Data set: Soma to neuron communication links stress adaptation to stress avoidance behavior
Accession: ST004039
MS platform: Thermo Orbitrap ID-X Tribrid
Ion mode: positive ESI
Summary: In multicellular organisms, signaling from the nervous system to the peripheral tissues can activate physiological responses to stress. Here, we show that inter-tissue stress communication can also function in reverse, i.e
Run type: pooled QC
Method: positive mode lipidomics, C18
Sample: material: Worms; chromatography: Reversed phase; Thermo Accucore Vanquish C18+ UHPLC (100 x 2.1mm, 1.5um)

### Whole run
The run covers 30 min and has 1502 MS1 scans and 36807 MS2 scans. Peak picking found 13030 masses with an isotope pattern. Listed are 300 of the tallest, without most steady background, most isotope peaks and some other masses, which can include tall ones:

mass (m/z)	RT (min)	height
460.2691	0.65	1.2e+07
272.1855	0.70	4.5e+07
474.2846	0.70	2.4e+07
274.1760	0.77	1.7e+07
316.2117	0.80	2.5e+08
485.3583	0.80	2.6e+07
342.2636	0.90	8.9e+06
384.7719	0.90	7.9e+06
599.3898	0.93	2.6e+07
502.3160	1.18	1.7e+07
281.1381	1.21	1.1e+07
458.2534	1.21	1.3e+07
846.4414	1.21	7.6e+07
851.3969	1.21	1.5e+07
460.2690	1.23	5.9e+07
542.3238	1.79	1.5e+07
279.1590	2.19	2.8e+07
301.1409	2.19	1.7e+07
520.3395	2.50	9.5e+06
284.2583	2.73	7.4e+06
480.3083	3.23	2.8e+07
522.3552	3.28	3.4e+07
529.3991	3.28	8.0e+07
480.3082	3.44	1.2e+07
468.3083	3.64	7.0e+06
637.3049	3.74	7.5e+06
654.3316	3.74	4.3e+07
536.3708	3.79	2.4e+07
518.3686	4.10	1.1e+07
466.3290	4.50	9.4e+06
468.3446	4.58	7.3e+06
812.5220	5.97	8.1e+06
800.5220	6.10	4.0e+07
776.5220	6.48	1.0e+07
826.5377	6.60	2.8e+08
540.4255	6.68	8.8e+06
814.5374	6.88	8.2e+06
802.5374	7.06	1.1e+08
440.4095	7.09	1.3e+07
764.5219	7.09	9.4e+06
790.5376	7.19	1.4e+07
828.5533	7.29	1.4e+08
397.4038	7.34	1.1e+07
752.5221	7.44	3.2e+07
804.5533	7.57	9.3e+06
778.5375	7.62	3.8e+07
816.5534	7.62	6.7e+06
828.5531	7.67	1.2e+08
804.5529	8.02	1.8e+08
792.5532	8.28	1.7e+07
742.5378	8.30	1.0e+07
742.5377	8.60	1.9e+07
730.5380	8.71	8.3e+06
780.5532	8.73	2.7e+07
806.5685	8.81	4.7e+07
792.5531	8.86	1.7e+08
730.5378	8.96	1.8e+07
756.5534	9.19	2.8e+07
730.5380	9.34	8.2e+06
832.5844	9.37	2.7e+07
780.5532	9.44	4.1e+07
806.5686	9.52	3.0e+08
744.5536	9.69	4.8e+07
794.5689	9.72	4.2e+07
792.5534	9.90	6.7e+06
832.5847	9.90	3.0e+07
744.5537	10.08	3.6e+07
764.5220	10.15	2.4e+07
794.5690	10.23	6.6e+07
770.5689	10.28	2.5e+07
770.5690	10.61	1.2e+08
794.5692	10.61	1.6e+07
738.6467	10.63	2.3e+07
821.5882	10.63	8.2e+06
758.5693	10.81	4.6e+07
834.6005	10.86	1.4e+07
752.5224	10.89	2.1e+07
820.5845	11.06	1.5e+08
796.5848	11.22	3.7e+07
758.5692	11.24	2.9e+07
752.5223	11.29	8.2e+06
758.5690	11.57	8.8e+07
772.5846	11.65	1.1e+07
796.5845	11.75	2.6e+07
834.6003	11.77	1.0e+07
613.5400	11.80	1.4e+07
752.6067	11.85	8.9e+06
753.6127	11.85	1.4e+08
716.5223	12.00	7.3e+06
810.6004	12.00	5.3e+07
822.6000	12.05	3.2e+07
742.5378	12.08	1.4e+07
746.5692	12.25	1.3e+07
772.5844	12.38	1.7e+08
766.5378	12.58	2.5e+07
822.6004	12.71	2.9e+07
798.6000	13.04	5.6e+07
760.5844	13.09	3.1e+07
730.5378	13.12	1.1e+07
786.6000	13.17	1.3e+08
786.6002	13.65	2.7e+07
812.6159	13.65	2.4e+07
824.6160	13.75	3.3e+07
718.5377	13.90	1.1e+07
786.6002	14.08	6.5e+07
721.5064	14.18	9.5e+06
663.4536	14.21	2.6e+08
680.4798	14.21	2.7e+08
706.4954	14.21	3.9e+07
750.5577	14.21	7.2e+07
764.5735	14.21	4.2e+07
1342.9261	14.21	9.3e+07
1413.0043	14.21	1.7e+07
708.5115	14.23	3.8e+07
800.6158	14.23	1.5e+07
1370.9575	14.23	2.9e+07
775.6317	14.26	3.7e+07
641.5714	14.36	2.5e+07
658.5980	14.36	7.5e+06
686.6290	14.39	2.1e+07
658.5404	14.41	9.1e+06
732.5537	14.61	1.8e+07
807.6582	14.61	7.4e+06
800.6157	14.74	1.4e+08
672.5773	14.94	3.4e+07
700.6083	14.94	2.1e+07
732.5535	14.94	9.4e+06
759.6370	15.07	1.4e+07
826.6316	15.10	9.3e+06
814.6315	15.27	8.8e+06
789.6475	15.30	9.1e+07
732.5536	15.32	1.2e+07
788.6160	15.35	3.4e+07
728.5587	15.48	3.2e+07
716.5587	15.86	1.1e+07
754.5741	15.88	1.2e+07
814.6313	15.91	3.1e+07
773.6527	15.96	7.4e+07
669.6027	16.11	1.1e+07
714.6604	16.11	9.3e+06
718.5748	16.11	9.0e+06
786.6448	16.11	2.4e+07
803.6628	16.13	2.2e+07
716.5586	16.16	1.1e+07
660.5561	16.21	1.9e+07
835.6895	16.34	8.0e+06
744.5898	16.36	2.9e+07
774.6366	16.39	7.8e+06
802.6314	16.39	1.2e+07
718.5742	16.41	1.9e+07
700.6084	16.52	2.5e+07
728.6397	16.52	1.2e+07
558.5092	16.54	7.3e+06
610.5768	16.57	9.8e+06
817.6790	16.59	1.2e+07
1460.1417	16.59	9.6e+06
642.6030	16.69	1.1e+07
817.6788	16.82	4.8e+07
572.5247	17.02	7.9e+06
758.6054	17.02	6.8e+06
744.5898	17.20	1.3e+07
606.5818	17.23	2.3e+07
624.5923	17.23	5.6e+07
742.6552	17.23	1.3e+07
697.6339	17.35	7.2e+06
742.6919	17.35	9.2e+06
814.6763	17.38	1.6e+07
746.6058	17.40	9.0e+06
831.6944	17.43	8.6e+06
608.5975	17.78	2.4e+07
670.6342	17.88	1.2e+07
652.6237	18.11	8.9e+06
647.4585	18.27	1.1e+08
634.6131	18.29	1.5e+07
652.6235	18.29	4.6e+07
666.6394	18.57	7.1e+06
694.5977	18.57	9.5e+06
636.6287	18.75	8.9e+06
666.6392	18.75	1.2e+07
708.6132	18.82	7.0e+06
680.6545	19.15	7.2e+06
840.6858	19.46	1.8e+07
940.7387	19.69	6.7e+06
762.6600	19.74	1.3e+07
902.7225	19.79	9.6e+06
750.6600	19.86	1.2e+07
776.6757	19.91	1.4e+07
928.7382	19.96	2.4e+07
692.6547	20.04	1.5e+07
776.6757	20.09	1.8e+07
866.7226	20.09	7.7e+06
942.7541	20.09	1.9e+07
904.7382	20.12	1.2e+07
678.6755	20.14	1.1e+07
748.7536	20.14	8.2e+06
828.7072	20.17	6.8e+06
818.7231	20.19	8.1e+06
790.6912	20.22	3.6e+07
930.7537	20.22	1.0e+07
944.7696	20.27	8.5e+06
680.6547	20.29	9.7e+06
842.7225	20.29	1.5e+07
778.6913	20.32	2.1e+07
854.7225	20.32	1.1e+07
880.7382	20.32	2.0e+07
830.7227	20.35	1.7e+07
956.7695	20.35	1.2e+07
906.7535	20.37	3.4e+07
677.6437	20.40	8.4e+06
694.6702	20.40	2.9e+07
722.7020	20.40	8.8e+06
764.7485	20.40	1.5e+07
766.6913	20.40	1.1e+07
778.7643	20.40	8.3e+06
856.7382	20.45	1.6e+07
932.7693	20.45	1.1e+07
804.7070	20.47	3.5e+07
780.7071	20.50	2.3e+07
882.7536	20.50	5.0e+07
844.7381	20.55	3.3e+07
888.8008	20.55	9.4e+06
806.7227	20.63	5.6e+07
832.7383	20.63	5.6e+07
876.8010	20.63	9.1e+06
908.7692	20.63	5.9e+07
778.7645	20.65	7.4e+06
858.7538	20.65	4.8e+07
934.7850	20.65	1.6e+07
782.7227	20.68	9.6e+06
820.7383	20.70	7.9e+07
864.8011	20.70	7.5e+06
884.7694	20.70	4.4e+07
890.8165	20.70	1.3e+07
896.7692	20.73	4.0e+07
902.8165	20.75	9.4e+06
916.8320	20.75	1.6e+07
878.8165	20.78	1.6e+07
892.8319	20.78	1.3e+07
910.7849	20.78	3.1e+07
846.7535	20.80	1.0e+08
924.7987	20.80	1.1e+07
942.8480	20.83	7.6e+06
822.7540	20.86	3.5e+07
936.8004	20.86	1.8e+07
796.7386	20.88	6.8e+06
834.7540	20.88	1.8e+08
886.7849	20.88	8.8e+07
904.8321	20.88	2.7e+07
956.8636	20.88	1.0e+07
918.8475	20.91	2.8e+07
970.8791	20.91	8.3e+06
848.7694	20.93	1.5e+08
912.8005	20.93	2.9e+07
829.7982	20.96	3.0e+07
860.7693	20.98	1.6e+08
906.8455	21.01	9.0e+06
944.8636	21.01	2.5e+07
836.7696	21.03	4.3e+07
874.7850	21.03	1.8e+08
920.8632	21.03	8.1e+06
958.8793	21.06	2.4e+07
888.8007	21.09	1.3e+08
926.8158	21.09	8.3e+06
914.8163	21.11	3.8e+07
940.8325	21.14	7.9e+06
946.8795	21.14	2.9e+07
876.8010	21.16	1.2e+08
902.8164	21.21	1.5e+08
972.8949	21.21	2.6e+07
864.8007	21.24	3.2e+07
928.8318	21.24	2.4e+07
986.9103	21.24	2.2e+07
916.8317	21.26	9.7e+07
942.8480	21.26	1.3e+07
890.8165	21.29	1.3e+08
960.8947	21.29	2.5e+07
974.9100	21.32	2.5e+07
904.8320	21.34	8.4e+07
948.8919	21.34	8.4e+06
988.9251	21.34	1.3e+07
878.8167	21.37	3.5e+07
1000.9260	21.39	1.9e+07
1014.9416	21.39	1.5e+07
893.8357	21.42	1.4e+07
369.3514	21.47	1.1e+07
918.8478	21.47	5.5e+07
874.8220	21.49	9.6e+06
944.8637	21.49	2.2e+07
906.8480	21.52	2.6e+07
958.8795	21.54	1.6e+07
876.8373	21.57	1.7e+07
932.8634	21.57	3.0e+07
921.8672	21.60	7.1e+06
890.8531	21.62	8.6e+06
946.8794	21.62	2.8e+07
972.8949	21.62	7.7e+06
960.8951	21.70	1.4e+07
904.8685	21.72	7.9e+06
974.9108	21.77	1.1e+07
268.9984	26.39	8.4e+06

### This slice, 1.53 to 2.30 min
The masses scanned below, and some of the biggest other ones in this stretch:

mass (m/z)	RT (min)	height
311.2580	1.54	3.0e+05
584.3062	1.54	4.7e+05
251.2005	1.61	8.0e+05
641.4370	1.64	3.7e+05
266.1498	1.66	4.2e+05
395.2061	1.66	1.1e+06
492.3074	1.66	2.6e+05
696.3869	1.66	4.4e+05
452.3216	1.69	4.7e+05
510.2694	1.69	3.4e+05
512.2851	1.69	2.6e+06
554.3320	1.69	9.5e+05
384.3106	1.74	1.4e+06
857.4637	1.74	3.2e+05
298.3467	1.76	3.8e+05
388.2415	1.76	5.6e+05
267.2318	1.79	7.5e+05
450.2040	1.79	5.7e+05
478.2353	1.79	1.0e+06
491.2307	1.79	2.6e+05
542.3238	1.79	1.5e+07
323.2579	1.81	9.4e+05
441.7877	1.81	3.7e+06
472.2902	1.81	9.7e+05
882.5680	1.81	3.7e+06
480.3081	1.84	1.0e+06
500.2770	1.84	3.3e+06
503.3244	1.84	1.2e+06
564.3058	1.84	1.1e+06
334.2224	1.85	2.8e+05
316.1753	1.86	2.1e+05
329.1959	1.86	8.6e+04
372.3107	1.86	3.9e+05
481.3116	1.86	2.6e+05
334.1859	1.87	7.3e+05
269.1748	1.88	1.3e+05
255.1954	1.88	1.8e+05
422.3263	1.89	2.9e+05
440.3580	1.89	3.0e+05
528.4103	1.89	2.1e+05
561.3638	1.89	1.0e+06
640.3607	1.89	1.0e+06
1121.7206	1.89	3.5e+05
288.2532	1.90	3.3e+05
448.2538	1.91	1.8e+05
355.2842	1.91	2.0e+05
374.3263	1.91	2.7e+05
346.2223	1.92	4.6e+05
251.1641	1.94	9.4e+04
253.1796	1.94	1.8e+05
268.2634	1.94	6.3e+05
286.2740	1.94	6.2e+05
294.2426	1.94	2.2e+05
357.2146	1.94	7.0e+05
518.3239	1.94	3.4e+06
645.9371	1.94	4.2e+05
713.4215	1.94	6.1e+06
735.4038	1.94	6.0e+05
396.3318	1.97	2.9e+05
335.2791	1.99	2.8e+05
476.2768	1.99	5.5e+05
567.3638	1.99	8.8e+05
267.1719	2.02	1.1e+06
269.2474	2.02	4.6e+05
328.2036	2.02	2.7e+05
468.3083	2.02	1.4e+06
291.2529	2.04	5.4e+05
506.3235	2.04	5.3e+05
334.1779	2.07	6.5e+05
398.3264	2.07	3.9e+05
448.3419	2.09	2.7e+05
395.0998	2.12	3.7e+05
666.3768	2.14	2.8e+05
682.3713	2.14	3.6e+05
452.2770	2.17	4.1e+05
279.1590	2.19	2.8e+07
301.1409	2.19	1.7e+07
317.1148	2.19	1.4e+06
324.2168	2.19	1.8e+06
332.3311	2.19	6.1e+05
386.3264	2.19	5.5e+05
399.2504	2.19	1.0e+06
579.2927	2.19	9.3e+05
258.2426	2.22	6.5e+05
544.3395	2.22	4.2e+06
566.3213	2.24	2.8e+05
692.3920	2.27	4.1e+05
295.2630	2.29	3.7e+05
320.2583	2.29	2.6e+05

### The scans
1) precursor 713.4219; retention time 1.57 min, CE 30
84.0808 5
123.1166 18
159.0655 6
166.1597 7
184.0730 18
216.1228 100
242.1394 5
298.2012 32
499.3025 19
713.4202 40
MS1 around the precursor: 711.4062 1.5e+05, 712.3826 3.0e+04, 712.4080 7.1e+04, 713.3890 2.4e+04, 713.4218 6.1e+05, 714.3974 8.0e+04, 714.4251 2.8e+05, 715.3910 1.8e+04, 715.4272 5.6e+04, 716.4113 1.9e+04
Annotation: By mass alone: 123.1166 C9H15+, 84.0808 C5H10N+.

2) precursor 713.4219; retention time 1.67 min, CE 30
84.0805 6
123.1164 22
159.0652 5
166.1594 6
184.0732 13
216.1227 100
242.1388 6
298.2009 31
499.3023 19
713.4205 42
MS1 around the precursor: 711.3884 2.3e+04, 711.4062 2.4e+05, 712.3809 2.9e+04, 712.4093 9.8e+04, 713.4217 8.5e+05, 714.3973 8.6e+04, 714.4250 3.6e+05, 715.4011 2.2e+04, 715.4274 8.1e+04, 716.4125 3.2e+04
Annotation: Tentative composition C36H61N2O12+. (p = 0.67).
Fragment ions: 713.4205 C36H61N2O12+ precursor | 298.2009 C16H28NO4+ | 242.1388 C12H20NO4+ | 216.1227 C10H18NO4+ | 166.1594 C11H20N+ | 159.0652 C7H11O4+ | 123.1164 C9H15+ | 84.0805 C5H10N+

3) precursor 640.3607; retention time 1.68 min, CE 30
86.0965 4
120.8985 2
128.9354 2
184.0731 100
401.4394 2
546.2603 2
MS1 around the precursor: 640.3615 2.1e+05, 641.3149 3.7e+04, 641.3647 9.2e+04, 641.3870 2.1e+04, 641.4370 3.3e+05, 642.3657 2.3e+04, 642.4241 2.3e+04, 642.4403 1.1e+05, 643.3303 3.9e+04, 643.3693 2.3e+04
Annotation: Ranked ion formulas (unconfirmed): C35H55KNO7+ 0.12.

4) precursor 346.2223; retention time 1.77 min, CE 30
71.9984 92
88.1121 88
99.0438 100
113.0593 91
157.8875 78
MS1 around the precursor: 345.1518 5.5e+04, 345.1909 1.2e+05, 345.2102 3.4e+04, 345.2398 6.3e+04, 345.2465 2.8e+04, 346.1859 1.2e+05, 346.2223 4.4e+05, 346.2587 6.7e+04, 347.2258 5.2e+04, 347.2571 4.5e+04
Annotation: Ion formula C17H32NO6+; adduct and structure open. This scan alone may not settle the call. (p = 0.93).
Fragment ions: 113.0593 C6H9O2+ | 99.0438 C5H7O2+ | 88.1121 C5H14N+

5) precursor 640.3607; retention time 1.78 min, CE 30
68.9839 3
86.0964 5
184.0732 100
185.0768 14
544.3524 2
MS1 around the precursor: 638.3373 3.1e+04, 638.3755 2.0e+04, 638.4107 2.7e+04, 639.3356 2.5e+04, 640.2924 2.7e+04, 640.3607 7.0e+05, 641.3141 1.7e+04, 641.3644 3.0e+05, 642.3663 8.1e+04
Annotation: Tentative composition C33H55NO9P+.
Fragment ions: 184.0732 C5H15NO4P+ | 86.0964 C5H12N+

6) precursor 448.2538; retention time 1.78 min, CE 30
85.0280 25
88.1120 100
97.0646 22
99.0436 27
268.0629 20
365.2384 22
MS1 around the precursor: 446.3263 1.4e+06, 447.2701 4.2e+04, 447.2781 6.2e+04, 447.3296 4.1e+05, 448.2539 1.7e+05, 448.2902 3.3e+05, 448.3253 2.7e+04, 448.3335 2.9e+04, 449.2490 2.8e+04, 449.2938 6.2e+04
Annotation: By mass alone: 99.0436 C5H7O2+, 97.0646 C6H9O+, 88.1120 C5H14N+, 85.0280 C4H5O2+. The spectrum may be mixed.

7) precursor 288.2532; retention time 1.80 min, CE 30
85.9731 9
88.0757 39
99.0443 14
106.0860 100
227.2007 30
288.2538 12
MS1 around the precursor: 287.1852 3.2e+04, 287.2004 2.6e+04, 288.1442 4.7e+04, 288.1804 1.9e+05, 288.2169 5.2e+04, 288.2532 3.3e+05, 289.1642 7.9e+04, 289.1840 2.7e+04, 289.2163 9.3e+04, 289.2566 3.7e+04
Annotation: Lauryl diethanolamide, CCCCCCCCCCCC(=O)N(CCO)CCO or a close isomer (C16H33NO3, [M+H]+). (p = 0.98).
Fragment ions: 288.2538 C16H34NO3+ precursor | 227.2007 C14H27O2+ loss of C2H7NO | 106.0860 C4H12NO2+ | 99.0443 C5H7O2+ | 88.0757 C4H10NO+
Candidates for C16H33NO3 [M+H]+, with the chance of each: 0.16 Lauryl diethanolamide, CCCCCCCCCCCC(=O)N(CCO)CCO | 0.84 not listed

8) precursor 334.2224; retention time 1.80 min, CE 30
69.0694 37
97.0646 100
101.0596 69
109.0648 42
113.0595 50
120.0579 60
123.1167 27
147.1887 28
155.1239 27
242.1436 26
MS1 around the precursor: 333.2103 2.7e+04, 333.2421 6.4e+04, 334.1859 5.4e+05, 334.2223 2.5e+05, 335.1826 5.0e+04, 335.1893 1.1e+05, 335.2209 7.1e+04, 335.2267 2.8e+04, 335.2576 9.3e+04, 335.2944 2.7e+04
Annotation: Tentative composition C16H32NO6+. (p = 0.73) The spectrum may be mixed.
Fragment ions: 123.1167 C9H15+ | 113.0595 C6H9O2+ | 109.0648 C7H9O+ | 101.0596 C5H9O2+ | 97.0646 C6H9O+ | 69.0694 C5H9+

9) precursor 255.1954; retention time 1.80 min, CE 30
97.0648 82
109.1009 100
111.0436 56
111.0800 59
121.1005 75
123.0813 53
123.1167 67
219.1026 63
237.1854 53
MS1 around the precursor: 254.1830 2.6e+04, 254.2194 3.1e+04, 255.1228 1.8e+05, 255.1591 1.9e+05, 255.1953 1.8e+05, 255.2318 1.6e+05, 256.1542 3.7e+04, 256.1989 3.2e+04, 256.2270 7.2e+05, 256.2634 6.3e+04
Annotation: Ion C15H27O3+, likely [M+H]+ of C15H26O3; structure open. (p = 0.81) The spectrum may be mixed.
Fragment ions: 237.1854 C15H25O2+ loss of H2O | 123.1167 C9H15+ | 121.1005 C9H13+ | 111.0800 C7H11O+ | 111.0436 C6H7O2+ | 109.1009 C8H13+ | 97.0648 C6H9O+

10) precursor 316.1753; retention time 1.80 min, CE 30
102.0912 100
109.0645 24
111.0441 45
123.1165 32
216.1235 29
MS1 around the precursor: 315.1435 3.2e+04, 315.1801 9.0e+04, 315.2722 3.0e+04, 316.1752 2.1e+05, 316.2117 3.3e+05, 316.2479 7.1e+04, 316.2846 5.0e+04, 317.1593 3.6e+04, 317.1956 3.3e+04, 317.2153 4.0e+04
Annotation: Tentative composition C15H26NO6+. (p = 0.81) The spectrum may be mixed.
Fragment ions: 216.1235 C10H18NO4+ | 123.1165 C9H15+ | 111.0441 C6H7O2+ | 109.0645 C7H9O+ | 102.0912 C5H12NO+

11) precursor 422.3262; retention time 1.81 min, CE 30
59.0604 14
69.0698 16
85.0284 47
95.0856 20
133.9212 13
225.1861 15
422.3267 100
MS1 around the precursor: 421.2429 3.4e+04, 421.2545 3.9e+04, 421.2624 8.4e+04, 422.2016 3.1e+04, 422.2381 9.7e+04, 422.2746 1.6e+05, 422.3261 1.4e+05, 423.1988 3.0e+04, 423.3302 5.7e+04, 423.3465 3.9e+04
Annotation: Tentative composition C25H44NO4+. (p = 0.79) The spectrum may be mixed.
Fragment ions: 422.3267 C25H44NO4+ precursor | 95.0856 C7H11+ | 85.0284 C4H5O2+ | 69.0698 C5H9+

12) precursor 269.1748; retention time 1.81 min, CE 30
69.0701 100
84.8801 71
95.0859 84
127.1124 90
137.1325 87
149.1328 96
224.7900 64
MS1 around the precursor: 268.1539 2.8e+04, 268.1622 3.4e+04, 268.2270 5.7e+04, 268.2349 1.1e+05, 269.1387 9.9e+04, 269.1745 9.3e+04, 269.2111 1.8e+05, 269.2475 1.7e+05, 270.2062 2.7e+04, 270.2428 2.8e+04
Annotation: Ion C15H25O4+, likely [M+H]+ of C15H24O4; structure open. This scan alone may not settle the call. (p = 0.86) The spectrum may be mixed.
Fragment ions: 149.1328 C11H17+ | 137.1325 C10H17+ | 127.1124 C8H15O+ | 95.0859 C7H11+ | 69.0701 C5H9+

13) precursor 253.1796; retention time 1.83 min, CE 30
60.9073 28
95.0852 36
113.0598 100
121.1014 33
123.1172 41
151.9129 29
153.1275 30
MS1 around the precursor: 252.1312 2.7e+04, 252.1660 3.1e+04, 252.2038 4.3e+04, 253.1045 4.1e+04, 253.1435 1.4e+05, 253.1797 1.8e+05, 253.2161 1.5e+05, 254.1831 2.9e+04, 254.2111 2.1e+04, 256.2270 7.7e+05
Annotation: Ion formula C15H25O3+; adduct and structure open. (p = 1.00).
Fragment ions: 153.1275 C10H17O+ | 123.1172 C9H15+ | 121.1014 C9H13+ | 113.0598 C6H9O2+ | 95.0852 C7H11+

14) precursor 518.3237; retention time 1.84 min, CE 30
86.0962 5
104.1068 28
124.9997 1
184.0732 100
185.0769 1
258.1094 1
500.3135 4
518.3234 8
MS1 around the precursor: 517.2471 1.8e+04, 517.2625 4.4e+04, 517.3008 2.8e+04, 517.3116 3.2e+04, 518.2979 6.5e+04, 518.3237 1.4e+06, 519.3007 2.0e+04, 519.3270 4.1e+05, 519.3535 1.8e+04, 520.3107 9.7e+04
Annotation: lysophosphatidylcholine; LPC 18:3; C26H48NO7P; [M+H]+.
Fragment ions: 518.3234 C26H49NO7P+ precursor | 500.3135 C26H47NO6P+ loss of H2O | 184.0732 C5H15NO4P+ | 104.1068 C5H14NO+ | 86.0962 C5H12N+

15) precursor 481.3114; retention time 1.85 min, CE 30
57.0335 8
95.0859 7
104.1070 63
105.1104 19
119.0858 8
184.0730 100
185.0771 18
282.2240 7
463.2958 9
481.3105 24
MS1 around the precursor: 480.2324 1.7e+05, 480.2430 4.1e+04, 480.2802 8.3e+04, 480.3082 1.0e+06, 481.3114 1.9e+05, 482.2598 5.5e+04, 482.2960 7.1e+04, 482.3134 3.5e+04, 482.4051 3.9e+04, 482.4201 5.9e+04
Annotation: A weak lead: LPC 15:1, C23H46NO7P, [M+H]+. The selected precursor is its M+1 isotope peak. (p = 0.53)

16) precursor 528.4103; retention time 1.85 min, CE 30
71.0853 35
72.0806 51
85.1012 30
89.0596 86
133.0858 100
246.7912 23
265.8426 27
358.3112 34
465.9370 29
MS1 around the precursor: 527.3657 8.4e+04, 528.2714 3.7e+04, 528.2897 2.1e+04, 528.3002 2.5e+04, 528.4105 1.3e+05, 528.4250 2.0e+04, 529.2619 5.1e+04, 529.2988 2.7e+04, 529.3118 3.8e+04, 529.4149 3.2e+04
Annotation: Ion formula C26H58NO9+; adduct and structure open. (p = 0.99). Class: Organooxygen compounds.
Fragment ions: 133.0858 C6H13O3+ | 89.0596 C4H9O2+ | 85.1012 C6H13+ | 71.0853 C5H11+

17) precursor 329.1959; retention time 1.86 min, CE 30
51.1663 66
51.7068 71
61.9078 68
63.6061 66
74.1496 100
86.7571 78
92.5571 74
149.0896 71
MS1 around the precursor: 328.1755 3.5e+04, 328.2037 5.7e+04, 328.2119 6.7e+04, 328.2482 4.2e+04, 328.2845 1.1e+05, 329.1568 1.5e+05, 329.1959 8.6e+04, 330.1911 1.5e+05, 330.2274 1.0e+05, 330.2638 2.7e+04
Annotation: Tentative composition C17H29O6+. This ion alone may not settle the call. Much of the strong signal is not assigned to this ion. The spectrum may be mixed.

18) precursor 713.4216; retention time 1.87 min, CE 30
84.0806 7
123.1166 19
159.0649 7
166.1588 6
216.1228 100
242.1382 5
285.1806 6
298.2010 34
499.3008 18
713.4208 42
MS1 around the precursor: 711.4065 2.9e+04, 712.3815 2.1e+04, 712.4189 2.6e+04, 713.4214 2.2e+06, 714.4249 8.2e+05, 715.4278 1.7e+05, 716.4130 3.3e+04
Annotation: Tentative composition C36H61N2O12+. (p = 0.67).
Fragment ions: 713.4208 C36H61N2O12+ precursor | 499.3008 C25H43N2O8+ | 298.2010 C16H28NO4+ | 285.1806 C14H25N2O4+ | 242.1382 C12H20NO4+ | 216.1228 C10H18NO4+ | 166.1588 C11H20N+ | 159.0649 C7H11O4+ | 123.1166 C9H15+ | 84.0806 C5H10N+

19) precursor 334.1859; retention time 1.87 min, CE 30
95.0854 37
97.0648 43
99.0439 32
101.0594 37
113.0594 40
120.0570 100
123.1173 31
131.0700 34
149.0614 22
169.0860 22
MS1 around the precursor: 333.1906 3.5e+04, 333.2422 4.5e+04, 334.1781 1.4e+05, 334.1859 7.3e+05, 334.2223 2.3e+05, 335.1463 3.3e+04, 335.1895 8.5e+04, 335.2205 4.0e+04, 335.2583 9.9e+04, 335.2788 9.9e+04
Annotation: Ion C15H28NO7+, likely [M+NH4]+ of C15H24O7; structure open. This scan alone may not settle the call. (p = 0.75).
Fragment ions: 169.0860 C9H13O3+ | 131.0700 C6H11O3+ | 123.1173 C9H15+ | 120.0570 C8H8O+• | 113.0594 C6H9O2+ | 101.0594 C5H9O2+ | 99.0439 C5H7O2+ | 97.0648 C6H9O+ | 95.0854 C7H11+

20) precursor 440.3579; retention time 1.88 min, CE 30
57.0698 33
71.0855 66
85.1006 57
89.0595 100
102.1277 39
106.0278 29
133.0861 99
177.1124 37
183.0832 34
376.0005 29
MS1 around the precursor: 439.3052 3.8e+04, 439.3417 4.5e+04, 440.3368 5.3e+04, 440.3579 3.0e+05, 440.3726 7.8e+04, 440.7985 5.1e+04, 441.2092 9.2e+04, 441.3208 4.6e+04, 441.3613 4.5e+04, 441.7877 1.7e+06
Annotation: Ion formula C22H50NO7+; adduct and structure open. (p = 1.00). Class: Organooxygen compounds.
Fragment ions: 177.1124 C8H17O4+ | 133.0861 C6H13O3+ | 89.0595 C4H9O2+ | 85.1006 C6H13+ | 71.0855 C5H11+ | 57.0698 C4H9+

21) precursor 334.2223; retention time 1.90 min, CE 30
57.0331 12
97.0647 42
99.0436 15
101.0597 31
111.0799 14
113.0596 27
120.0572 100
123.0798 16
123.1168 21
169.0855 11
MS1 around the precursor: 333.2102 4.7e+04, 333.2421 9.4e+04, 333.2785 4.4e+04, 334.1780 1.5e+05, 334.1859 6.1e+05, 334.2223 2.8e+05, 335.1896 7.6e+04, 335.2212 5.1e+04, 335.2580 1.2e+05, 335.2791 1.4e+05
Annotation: Ion C16H32NO6+, likely [M+NH4]+ of C16H28O6; structure open. (p = 0.71) The spectrum may be mixed.
Fragment ions: 169.0855 C9H13O3+ | 123.1168 C9H15+ | 123.0798 C8H11O+ | 120.0572 C8H8O+• | 113.0596 C6H9O2+ | 111.0799 C7H11O+ | 101.0597 C5H9O2+ | 99.0436 C5H7O2+ | 97.0647 C6H9O+ | 57.0331 C3H5O+

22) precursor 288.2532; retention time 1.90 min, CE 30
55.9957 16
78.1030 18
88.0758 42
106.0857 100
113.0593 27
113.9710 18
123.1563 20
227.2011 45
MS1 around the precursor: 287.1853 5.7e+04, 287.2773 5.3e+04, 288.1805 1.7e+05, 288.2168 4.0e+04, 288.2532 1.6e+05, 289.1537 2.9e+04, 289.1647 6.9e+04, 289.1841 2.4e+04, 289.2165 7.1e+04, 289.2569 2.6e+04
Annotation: Lauryl diethanolamide, CCCCCCCCCCCC(=O)N(CCO)CCO or a close isomer (C16H33NO3, [M+H]+). (p = 0.94). Class: Fatty Acyls.
Fragment ions: 227.2011 C14H27O2+ loss of C2H7NO | 113.0593 C6H9O2+ | 106.0857 C4H12NO2+ | 88.0758 C4H10NO+
Candidates for C16H33NO3 [M+H]+, with the chance of each: 0.15 Lauryl diethanolamide, CCCCCCCCCCCC(=O)N(CCO)CCO | 0.85 not listed

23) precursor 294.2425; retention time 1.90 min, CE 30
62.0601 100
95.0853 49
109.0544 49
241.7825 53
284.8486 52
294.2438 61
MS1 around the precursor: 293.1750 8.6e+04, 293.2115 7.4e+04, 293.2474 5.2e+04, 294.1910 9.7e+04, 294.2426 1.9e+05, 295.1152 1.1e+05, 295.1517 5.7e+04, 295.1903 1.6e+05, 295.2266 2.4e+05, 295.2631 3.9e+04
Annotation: [M+H]+ of NAE 16:3, C18H31NO2 (rule-based lipid annotation).
Fragment ions: 294.2438 C18H32NO2+ precursor | 95.0853 C7H11+ | 62.0601 C2H8NO+

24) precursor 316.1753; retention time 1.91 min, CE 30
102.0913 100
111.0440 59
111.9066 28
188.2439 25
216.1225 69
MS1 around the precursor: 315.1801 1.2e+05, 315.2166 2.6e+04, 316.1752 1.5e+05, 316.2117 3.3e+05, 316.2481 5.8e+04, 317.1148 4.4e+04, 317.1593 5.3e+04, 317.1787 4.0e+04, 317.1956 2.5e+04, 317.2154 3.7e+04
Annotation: Tentative composition C15H26NO6+. (p = 0.85) The spectrum may be mixed.
Fragment ions: 216.1225 C10H18NO4+ | 111.0440 C6H7O2+ | 102.0913 C5H12NO+

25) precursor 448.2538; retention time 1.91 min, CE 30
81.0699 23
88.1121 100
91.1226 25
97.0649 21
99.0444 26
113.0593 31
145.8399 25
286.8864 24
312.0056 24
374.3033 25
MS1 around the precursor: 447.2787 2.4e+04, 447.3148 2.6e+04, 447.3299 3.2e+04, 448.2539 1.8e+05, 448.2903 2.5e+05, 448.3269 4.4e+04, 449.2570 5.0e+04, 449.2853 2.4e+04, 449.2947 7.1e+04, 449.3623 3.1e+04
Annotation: Ion formula C21H38NO9+; adduct and structure open. This scan alone may not settle the call. (p = 0.96) The spectrum may be mixed.
Fragment ions: 113.0593 C6H9O2+ | 99.0444 C5H7O2+ | 97.0649 C6H9O+ | 88.1121 C5H14N+ | 81.0699 C6H9+

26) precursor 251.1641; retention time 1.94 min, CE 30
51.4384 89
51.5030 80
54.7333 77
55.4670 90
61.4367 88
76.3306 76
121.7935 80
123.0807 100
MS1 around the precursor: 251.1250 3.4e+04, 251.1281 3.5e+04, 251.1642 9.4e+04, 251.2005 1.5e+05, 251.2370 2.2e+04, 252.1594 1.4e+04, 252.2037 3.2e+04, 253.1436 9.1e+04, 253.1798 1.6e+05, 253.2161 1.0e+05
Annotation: Tentative composition C15H23O3+. This scan alone may not settle the call. Much of the strong signal is not assigned to this ion. The spectrum may be mixed.

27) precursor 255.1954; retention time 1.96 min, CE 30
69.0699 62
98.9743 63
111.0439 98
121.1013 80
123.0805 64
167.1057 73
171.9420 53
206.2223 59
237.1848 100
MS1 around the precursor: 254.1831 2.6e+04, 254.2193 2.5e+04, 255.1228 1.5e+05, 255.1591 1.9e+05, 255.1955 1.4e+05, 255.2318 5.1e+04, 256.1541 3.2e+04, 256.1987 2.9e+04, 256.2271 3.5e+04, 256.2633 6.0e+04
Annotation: Ion formula C15H27O3+; adduct and structure open. (p = 0.95).
Fragment ions: 237.1848 C15H25O2+ loss of H2O | 167.1057 C10H15O2+ loss of C5H12O | 123.0805 C8H11O+ | 121.1013 C9H13+ | 111.0439 C6H7O2+ | 69.0699 C5H9+
Candidates for C15H26O3 [M+H]+, with the chance of each: 0.09 4-[(2R)-2-hydroxydecyl]-2-methyl-2H-furan-5-one, CCCCCCCCC(O)CC1=CC(C)OC1=O | 0.03 CC1C(=O)CCC2(C)CCC(C(C)(C)O)CC12O | 0.88 not listed

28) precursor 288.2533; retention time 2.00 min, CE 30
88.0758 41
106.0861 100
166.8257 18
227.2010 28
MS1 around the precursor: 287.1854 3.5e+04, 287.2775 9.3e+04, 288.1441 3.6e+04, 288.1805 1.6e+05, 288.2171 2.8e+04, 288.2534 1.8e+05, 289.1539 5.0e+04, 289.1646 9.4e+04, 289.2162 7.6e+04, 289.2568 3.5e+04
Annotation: Lauryl diethanolamide, CCCCCCCCCCCC(=O)N(CCO)CCO or a close isomer (C16H33NO3, [M+H]+). (p = 0.99). Class: Fatty Acyls.
Fragment ions: 227.2010 C14H27O2+ loss of C2H7NO | 106.0861 C4H12NO2+ | 88.0758 C4H10NO+
Candidates for C16H33NO3 [M+H]+, with the chance of each: 0.16 Lauryl diethanolamide, CCCCCCCCCCCC(=O)N(CCO)CCO | 0.84 not listed

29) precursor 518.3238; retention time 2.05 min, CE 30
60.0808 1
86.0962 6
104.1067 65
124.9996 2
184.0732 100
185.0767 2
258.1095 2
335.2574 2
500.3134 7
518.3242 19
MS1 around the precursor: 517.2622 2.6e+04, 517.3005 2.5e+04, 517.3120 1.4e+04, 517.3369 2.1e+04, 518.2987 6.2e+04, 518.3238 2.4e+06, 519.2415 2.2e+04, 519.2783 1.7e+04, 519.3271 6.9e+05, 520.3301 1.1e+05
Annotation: Fragments are those of a lysophosphatidylcholine. Mass fits LPC 18:3, C26H48NO7P, as [M+H]+.
Fragment ions: 518.3242 C26H49NO7P+ precursor | 500.3134 C26H47NO6P+ loss of H2O | 184.0732 C5H15NO4P+ | 104.1067 C5H14NO+ | 86.0962 C5H12N+

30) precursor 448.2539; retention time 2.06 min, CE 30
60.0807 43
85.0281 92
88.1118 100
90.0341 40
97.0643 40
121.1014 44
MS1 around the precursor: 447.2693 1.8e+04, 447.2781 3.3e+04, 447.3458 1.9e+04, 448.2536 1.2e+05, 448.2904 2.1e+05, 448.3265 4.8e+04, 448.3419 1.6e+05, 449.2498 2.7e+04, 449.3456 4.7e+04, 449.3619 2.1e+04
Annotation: Tentative composition C21H38NO9+. (p = 0.69) The spectrum may be mixed.
Fragment ions: 121.1014 C9H13+ | 97.0643 C6H9O+ | 90.0341 C6H4N+ | 88.1118 C5H14N+ | 85.0281 C4H5O2+ | 60.0807 C3H10N+

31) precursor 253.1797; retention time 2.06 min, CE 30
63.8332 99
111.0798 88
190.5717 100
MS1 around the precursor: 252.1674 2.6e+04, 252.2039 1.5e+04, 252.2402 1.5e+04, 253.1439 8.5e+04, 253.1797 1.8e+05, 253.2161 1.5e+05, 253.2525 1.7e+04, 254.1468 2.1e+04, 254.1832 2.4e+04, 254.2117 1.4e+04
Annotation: Ion formula C15H25O3+; adduct and structure open. This scan alone may not settle the call. Much of the strong signal is not assigned to this ion. The spectrum may be mixed.

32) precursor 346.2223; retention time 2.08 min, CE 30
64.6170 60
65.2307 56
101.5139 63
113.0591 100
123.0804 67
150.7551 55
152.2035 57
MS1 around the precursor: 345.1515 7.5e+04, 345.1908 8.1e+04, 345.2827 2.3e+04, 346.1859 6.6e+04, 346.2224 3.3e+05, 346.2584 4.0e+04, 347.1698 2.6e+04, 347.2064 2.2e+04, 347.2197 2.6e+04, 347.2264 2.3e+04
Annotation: Ion formula C17H32NO6+; adduct and structure open. This scan alone may not settle the call. Much of the strong signal is not assigned to this ion.

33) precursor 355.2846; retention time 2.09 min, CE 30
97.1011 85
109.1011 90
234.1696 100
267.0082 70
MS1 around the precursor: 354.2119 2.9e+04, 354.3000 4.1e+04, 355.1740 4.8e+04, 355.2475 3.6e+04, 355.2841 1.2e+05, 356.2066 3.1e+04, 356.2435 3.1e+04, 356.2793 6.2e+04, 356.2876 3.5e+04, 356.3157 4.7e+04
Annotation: Ion formula C21H39O4+; adduct and structure open. This scan alone may not settle the call. (p = 0.97) The spectrum may be mixed.
Fragment ions: 109.1011 C8H13+ | 97.1011 C7H13+

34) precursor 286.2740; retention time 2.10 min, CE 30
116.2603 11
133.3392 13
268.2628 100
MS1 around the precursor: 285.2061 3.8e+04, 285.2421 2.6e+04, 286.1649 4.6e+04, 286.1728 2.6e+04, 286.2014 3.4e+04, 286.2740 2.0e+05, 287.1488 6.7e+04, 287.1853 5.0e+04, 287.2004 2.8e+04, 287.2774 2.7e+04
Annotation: Ion formula C17H36NO2+; adduct and structure open. This scan alone may not settle the call. (p = 0.97).
Fragment ions: 268.2628 C17H34NO+ loss of H2O

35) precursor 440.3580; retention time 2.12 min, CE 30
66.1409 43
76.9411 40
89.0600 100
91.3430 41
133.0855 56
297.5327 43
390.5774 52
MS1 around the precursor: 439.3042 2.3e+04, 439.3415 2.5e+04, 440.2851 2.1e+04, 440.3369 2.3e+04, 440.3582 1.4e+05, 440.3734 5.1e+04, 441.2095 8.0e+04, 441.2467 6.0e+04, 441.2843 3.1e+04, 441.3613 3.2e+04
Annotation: Tentative composition C22H50NO7+. Much of the strong signal is not assigned to this ion.

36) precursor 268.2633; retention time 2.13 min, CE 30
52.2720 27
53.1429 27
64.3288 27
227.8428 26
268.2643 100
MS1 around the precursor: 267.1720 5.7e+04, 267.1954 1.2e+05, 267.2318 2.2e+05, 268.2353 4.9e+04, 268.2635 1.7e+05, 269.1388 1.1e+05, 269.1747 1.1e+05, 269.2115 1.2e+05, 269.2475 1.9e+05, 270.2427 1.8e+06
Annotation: Ion formula C17H34NO+; adduct and structure open. This scan alone may not settle the call. Much of the strong signal is not assigned to this ion.

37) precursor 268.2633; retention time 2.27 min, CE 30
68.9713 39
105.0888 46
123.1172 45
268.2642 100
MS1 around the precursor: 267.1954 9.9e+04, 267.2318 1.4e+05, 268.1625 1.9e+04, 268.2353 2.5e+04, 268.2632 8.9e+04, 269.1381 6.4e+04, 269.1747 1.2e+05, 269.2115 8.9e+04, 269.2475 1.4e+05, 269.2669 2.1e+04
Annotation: Ion formula C17H34NO+; adduct and structure open. This ion alone may not settle the call.

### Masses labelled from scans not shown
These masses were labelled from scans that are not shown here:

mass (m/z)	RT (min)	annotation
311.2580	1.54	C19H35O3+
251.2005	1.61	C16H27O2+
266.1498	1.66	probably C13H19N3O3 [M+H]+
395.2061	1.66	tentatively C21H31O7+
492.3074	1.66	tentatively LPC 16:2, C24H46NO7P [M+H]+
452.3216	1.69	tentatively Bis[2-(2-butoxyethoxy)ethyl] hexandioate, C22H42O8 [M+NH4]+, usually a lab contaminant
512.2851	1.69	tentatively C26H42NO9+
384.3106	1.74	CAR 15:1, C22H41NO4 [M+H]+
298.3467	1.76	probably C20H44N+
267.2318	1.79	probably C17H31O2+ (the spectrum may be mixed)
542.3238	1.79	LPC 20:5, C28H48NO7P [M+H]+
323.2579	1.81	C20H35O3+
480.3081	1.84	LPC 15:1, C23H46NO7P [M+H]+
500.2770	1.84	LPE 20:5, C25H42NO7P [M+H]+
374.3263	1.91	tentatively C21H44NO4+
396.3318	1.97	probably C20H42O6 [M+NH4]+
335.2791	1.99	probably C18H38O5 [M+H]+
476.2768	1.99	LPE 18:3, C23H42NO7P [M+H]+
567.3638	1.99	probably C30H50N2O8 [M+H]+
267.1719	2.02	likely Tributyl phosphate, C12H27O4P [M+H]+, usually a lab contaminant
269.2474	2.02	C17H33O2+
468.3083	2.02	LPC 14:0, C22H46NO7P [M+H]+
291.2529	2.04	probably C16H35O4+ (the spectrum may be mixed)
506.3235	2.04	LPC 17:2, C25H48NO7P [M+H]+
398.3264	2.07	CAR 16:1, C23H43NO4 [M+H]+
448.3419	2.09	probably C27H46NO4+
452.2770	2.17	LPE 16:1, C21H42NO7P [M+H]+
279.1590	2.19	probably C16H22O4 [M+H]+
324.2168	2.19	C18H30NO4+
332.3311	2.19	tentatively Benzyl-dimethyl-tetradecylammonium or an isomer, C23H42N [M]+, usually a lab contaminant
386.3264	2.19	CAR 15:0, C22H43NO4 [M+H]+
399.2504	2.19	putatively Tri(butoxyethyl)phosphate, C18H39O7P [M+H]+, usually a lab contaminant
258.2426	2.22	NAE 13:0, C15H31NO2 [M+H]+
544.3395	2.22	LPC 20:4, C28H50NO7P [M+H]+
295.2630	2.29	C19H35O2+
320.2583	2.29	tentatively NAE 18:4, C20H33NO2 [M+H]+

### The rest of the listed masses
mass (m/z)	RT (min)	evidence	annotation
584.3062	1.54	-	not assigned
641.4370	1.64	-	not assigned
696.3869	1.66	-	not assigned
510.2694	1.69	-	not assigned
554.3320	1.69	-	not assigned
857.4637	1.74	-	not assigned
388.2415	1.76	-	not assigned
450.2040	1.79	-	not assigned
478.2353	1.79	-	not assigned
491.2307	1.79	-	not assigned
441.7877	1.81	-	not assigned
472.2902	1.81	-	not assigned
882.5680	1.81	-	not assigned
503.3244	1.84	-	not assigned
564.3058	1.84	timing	probably [M+Na]+ of the molecule that gives 542.3238 (LPC 20:5)
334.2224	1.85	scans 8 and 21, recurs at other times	probably C16H28O6 [M+NH4]+ (the spectrum may be mixed) (perhaps background, or a peak's tail)
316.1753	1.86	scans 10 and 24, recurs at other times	tentatively C15H26NO6+ (the spectrum may be mixed) (perhaps background, or a peak's tail)
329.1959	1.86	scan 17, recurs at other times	tentatively C17H29O6+ (the spectrum may be mixed) (perhaps background, or a peak's tail)
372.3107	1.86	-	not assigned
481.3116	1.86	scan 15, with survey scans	probably an isotope peak of 480.3081
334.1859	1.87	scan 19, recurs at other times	probably C15H24O7 [M+NH4]+ (perhaps background, or a peak's tail)
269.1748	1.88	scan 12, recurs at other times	probably C15H24O4 [M+H]+ (the spectrum may be mixed) (perhaps background, or a peak's tail)
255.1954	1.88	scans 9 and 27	probably C15H26O3 [M+H]+ (the spectrum may be mixed)
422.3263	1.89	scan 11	tentatively C25H44NO4+ (the spectrum may be mixed)
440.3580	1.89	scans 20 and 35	C22H50NO7+
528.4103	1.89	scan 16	C26H58NO9+
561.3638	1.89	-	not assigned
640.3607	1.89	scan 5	tentatively C33H55NO9P+
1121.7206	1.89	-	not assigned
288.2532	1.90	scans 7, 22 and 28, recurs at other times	Lauryl diethanolamide or an isomer, C16H33NO3 [M+H]+, usually a lab contaminant (perhaps background, or a peak's tail)
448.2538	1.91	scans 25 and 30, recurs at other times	probably C21H38NO9+ (the spectrum may be mixed) (perhaps background, or a peak's tail)
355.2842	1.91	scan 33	probably C21H39O4+ (the spectrum may be mixed)
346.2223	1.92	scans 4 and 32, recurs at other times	probably C17H32NO6+ (perhaps background, or a peak's tail)
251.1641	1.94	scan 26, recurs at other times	tentatively C15H23O3+ (the spectrum may be mixed) (perhaps background, or a peak's tail)
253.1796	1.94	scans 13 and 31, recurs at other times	C15H25O3+ (perhaps background, or a peak's tail)
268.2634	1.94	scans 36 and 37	probably C17H34NO+ (the spectrum may be mixed)
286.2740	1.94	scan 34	probably C17H36NO2+
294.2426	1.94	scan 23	NAE 16:3, C18H31NO2 [M+H]+
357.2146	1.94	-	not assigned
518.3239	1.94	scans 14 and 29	LPC 18:3, C26H48NO7P [M+H]+
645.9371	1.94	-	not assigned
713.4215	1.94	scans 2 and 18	tentatively C36H61N2O12+
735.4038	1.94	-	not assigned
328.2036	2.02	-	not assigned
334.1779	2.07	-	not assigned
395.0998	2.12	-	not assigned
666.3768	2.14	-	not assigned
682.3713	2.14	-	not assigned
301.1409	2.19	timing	probably [M+Na]+ of the molecule that gives 279.1590 (C16H22O4)
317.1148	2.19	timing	probably [M+K]+ of the molecule that gives 279.1590 (C16H22O4)
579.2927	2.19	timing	probably [2M+Na]+ of the molecule that gives 279.1590 (C16H22O4)
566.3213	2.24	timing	probably [M+Na]+ of the molecule that gives 544.3395 (LPC 20:4)
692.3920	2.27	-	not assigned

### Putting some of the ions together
- At 1.79 min, 2 masses probably come from one molecule, LPC 20:5 (C28H48NO7P): 542.3238 [M+H]+ and 564.3058 [M+Na]+.
- At 2.19 min, 4 masses probably come from one molecule, C16H22O4: 279.1590 [M+H]+, 301.1409 [M+Na]+, 317.1148 [M+K]+ and 579.2927 [2M+Na]+.
- At 2.22 min, 2 masses probably come from one molecule, LPC 20:4 (C28H50NO7P): 544.3395 [M+H]+ and 566.3213 [M+Na]+.